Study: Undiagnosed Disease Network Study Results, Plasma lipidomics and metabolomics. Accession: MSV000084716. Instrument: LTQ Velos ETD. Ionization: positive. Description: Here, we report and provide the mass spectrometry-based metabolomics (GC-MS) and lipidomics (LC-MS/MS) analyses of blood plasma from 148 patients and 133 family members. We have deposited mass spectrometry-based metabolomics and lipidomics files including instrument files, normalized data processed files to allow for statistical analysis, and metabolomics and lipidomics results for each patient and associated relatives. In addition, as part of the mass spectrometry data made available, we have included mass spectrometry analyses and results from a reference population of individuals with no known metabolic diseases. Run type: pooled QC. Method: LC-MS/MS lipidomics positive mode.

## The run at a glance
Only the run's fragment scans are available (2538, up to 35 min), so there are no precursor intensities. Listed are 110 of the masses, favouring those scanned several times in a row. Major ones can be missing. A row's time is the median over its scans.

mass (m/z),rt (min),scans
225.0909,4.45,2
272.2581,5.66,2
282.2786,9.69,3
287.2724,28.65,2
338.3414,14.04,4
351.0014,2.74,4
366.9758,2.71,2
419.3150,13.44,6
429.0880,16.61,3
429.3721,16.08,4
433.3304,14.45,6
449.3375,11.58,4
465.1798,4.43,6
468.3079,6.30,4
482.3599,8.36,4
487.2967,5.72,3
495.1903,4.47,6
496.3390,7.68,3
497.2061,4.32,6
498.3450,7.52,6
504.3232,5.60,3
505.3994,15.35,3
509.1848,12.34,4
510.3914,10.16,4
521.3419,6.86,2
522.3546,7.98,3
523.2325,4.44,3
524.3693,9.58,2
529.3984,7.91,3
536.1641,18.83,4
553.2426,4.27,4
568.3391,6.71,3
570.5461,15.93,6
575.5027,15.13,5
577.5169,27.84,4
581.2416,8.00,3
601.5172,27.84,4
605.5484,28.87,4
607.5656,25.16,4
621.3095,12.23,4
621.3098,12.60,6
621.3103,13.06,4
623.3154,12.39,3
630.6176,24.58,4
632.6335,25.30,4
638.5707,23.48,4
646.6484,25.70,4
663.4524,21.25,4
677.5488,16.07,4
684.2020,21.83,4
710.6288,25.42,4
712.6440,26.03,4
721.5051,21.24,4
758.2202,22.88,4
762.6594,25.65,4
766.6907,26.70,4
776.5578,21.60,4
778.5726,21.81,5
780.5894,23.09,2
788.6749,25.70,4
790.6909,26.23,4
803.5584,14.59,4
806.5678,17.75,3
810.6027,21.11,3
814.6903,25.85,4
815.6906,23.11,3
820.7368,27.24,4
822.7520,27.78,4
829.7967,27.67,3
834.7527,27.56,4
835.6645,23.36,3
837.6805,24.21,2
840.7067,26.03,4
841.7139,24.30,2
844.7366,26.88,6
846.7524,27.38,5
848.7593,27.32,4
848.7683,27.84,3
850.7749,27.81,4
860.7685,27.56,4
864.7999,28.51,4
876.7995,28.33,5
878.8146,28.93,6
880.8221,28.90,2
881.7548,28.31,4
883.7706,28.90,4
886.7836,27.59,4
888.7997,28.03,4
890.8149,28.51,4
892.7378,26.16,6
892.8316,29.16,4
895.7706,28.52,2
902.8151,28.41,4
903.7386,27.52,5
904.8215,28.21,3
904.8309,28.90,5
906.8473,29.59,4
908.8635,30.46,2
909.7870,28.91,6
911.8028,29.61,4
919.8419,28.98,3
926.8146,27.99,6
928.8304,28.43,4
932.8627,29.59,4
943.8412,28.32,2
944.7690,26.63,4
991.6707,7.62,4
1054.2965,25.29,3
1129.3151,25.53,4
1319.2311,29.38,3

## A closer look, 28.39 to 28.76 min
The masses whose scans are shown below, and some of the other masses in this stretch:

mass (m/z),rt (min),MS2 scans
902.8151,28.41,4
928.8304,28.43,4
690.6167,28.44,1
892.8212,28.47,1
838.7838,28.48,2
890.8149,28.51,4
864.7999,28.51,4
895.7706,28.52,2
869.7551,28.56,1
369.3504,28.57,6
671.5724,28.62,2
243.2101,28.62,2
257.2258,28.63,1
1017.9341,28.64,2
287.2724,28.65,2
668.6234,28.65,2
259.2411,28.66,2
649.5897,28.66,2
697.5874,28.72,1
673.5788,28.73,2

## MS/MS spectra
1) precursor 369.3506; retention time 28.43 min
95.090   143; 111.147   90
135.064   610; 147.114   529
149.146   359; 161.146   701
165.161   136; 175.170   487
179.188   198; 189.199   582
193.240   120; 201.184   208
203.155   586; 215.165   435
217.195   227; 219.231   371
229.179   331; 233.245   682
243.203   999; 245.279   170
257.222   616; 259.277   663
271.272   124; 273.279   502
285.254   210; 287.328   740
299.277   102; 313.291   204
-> Best ion formula, uncertain: C27H45+. This scan alone may not settle the call. Much of the strong signal is not assigned to this ion.

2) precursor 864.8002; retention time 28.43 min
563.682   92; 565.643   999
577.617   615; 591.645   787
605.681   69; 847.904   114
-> Best ion formula, uncertain: C54H106NO6+. This scan alone may not settle the call.
Assigned peaks:
- 591.645 C41H83O+

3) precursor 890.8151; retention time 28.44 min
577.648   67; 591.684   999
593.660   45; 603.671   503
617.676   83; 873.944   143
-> Composition C56H108NO6+; not identified further. This scan alone may not settle the call.

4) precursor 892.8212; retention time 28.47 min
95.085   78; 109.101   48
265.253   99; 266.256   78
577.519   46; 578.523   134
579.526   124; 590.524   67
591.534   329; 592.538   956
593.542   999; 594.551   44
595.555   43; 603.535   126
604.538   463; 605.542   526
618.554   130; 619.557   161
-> Best ion formula, uncertain: C56H108NO6+. What was isolated is the M+2 isotope of that ion.

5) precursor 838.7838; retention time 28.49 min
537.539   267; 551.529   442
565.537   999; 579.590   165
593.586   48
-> Best ion formula, uncertain: C52H104NO6+.

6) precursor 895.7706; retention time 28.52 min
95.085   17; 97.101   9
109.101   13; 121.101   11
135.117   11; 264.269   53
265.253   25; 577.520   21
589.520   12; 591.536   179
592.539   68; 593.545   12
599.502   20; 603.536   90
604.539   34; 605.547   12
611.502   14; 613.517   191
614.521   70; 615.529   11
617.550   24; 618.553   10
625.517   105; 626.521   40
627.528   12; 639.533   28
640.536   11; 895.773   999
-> Ion C56H104NaO6+, likely [M+Na]+ of C56H104O6; structure open. Likely class: Glycerolipids.
Assigned peaks:
- 895.773 C56H104NaO6+ precursor
- 639.533 C40H72NaO4+
- 625.517 C39H70NaO4+
- 617.550 C40H73O4+
- 611.502 C38H68NaO4+
- 605.547 C37H74NaO4+
- 603.536 C39H71O4+
- 591.536 C38H71O4+
- 589.520 C38H69O4+
- 577.520 C37H69O4+
- 265.253 C18H33O+
- 135.117 C10H15+
- 121.101 C9H13+
- 109.101 C8H13+
- 97.101 C7H13+
- 95.085 C7H11+

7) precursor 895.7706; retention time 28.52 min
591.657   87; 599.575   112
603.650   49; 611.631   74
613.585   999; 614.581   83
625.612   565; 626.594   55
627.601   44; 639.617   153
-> Composition C56H104NaO6+; not identified further. This scan alone may not settle the call.

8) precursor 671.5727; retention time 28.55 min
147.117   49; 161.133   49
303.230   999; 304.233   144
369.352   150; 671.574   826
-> Tentatively the lipid CE 18:2 (C45H76O2, [M+Na]+).
Assigned peaks:
- 671.574 C45H76NaO2+ precursor
- 369.352 C27H45+
- 303.230 C18H32NaO2+
- 161.133 C12H17+
- 147.117 C11H15+

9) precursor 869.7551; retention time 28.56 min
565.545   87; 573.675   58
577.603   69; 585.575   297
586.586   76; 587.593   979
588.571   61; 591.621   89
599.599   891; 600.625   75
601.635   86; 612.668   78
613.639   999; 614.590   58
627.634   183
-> Composition C54H102NaO6+; not identified further. This scan alone may not settle the call.

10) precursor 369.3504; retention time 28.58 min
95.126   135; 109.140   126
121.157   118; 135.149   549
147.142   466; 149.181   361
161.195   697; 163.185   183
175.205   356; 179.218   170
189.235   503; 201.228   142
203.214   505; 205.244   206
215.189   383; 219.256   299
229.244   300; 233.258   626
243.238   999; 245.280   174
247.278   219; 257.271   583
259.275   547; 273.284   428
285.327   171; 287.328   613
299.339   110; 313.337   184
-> Composition C27H45+; not identified further. This scan alone may not settle the call. Much of the strong signal is not assigned to this ion.

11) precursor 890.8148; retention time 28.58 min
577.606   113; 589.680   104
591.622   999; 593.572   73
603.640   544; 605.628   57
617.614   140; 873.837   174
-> Elutes with scan 6, and the two masses fit one molecule, C56H104O6, as [M+Na]+ there and [M+NH4]+ here. So this ion is probably C56H108NO6+.

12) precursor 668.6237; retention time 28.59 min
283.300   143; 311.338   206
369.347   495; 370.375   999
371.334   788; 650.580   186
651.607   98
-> Best ion formula, uncertain: C45H80NO2+. What was isolated is the M+2 isotope of that ion.

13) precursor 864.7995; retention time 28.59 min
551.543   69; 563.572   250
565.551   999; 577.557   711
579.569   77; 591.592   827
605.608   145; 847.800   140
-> Best ion formula, uncertain: C54H106NO6+. This scan alone may not settle the call.
Assigned peaks:
- 579.569 C38H75O3+
- 577.557 C38H73O3+

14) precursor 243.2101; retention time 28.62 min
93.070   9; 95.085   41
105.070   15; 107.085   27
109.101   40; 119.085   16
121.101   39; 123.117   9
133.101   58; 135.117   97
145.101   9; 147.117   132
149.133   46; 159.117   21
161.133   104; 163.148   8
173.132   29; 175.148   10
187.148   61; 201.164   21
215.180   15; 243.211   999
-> Composition C18H27+; not identified further.
Assigned peaks:
- 243.211 C18H27+ precursor
- 215.180 C16H23+ loss of C2H4
- 201.164 C15H21+ loss of C3H6
- 187.148 C14H19+ loss of C4H8
- 175.148 C13H19+ loss of C5H8
- 173.132 C13H17+ loss of C5H10
- 163.148 C12H19+ loss of C6H8
- 161.133 C12H17+ loss of C6H10
- 159.117 C12H15+ loss of C6H12
- 149.133 C11H17+ loss of C7H10
- 147.117 C11H15+ loss of C7H12
- 145.101 C11H13+ loss of C7H14
- 135.117 C10H15+
- 133.101 C10H13+
- 123.117 C9H15+
- 121.101 C9H13+
- 119.085 C9H11+
- 109.101 C8H13+
- 107.085 C8H11+
- 105.070 C8H9+
- 95.085 C7H11+
- 93.070 C7H9+

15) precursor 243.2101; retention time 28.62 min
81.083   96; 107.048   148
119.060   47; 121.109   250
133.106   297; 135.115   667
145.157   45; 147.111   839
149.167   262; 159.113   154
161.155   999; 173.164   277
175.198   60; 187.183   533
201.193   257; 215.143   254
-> Composition C18H27+; not identified further. This scan alone may not settle the call. Much of the strong signal is not assigned to this ion.

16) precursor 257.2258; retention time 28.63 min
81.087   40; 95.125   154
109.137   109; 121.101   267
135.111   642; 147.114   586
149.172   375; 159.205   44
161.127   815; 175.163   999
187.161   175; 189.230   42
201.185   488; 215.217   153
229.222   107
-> Composition C19H29+; not identified further. This scan alone may not settle the call. Much of the strong signal is not assigned to this ion.

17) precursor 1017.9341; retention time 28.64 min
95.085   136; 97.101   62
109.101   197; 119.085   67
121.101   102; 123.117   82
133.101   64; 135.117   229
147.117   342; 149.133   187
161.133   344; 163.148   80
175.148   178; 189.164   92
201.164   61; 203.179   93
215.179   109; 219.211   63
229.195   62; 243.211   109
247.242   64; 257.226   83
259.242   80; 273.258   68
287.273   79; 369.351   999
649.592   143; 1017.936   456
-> By mass alone: 163.148 C12H19+, 161.133 C12H17+, 149.133 C11H17+, 147.117 C11H15+, 135.117 C10H15+, 133.101 C10H13+, 123.117 C9H15+, 121.101 C9H13+, 119.085 C9H11+, 109.101 C8H13+, 97.101 C7H13+, 95.085 C7H11+. No confident formula. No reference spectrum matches.

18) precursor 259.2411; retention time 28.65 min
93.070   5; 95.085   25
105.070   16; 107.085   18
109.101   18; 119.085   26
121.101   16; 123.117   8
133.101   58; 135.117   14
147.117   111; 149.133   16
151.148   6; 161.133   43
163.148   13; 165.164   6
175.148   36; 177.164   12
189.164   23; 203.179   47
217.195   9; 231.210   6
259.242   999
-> Composition C19H31+; not identified further.
Assigned peaks:
- 259.242 C19H31+ precursor
- 231.210 C17H27+ loss of C2H4
- 217.195 C16H25+ loss of C3H6
- 203.179 C15H23+ loss of C4H8
- 189.164 C14H21+ loss of C5H10
- 177.164 C13H21+ loss of C6H10
- 175.148 C13H19+ loss of C6H12
- 165.164 C12H21+ loss of C7H10
- 163.148 C12H19+ loss of C7H12
- 161.133 C12H17+ loss of C7H14
- 151.148 C11H19+
- 149.133 C11H17+
- 147.117 C11H15+
- 135.117 C10H15+
- 133.101 C10H13+
- 123.117 C9H15+
- 121.101 C9H13+
- 119.085 C9H11+
- 109.101 C8H13+
- 107.085 C8H11+
- 105.070 C8H9+
- 95.085 C7H11+
- 93.070 C7H9+

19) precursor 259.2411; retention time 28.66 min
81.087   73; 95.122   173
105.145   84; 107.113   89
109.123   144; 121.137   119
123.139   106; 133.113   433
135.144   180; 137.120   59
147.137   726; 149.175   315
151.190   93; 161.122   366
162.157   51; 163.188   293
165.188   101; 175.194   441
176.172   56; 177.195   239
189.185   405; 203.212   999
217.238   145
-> Composition C19H31+; not identified further. This scan alone may not settle the call. Much of the strong signal is not assigned to this ion.

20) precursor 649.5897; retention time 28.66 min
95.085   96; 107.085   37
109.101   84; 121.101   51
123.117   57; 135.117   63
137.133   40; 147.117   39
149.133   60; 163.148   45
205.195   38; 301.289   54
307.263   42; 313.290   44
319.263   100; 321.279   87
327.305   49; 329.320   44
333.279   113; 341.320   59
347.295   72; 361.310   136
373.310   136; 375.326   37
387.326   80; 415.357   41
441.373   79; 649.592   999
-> Elutes with scan 8, and together they fit one molecule, C45H76O2, as [M+Na]+ there and [M+H]+ here. Tentatively the lipid CE 18:2 (C45H76O2, [M+H]+).
Assigned peaks:
- 649.592 C45H77O2+ precursor
- 441.373 C30H49O2+
- 415.357 C28H47O2+
- 387.326 C26H43O2+
- 375.326 C25H43O2+
- 373.310 C25H41O2+
- 361.310 C24H41O2+
- 347.295 C23H39O2+
- 341.320 C25H41+
- 333.279 C22H37O2+
- 329.320 C24H41+
- 327.305 C24H39+
- 321.279 C21H37O2+
- 319.263 C21H35O2+
- 313.290 C23H37+
- 307.263 C20H35O2+
- 301.289 C22H37+
- 205.195 C15H25+
- 163.148 C12H19+
- 149.133 C11H17+
- 147.117 C11H15+
- 137.133 C10H17+
- 135.117 C10H15+
- 123.117 C9H15+
- 121.101 C9H13+
- 109.101 C8H13+
- 107.085 C8H11+
- 95.085 C7H11+

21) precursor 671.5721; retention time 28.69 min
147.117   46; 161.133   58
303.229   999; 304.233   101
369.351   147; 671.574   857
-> Tentative: CE 18:2 (C45H76O2, [M+Na]+). Belongs to cholesteryl ester.
Assigned peaks:
- 671.574 C45H76NaO2+ precursor
- 369.351 C27H45+
- 303.229 C18H32NaO2+
- 161.133 C12H17+

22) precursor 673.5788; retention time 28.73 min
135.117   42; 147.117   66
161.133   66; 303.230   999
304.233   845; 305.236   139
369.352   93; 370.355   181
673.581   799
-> Composition C45H76NaO2+; not identified further. What was isolated is the M+2 isotope of that ion.

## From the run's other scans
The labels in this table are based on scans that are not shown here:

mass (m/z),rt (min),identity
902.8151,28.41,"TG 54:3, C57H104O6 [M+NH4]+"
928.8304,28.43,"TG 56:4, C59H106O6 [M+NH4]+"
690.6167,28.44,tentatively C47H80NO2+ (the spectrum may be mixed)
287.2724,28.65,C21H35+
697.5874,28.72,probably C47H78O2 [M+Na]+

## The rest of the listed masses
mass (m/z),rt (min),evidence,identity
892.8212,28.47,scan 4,perhaps an isotope peak of C56H108NO6+
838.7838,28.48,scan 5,tentatively C52H104NO6+
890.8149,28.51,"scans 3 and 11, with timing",probably [M+NH4]+ of the molecule that gives 895.7706 (C56H104O6)
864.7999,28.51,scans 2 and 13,tentatively C54H106NO6+
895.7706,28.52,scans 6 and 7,probably C56H104O6 [M+Na]+
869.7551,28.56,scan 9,probably C54H102NaO6+
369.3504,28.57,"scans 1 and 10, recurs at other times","tentatively C27H45+ (the spectrum may be mixed) (perhaps background, or a peak's tail)"
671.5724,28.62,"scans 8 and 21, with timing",probably [M+Na]+ of the molecule that gives 649.5897 (tentatively CE 18:2)
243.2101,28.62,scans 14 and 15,C18H27+
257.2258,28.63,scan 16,probably C19H29+ (the spectrum may be mixed)
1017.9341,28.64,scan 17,no label
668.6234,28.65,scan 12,perhaps an isotope peak of C45H80NO2+
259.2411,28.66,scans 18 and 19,C19H31+
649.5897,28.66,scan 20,"tentatively CE 18:2, C45H76O2 [M+H]+"
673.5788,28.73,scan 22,perhaps an isotope peak of C45H76NaO2+

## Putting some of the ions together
- At 28.52 min, 2 masses probably come from one molecule, C56H104O6: 895.7706 [M+Na]+ and 890.8149 [M+NH4]+.
- At 28.66 min, 2 masses probably come from one molecule, tentatively CE 18:2 (C45H76O2): 649.5897 [M+H]+ and 671.5724 [M+Na]+.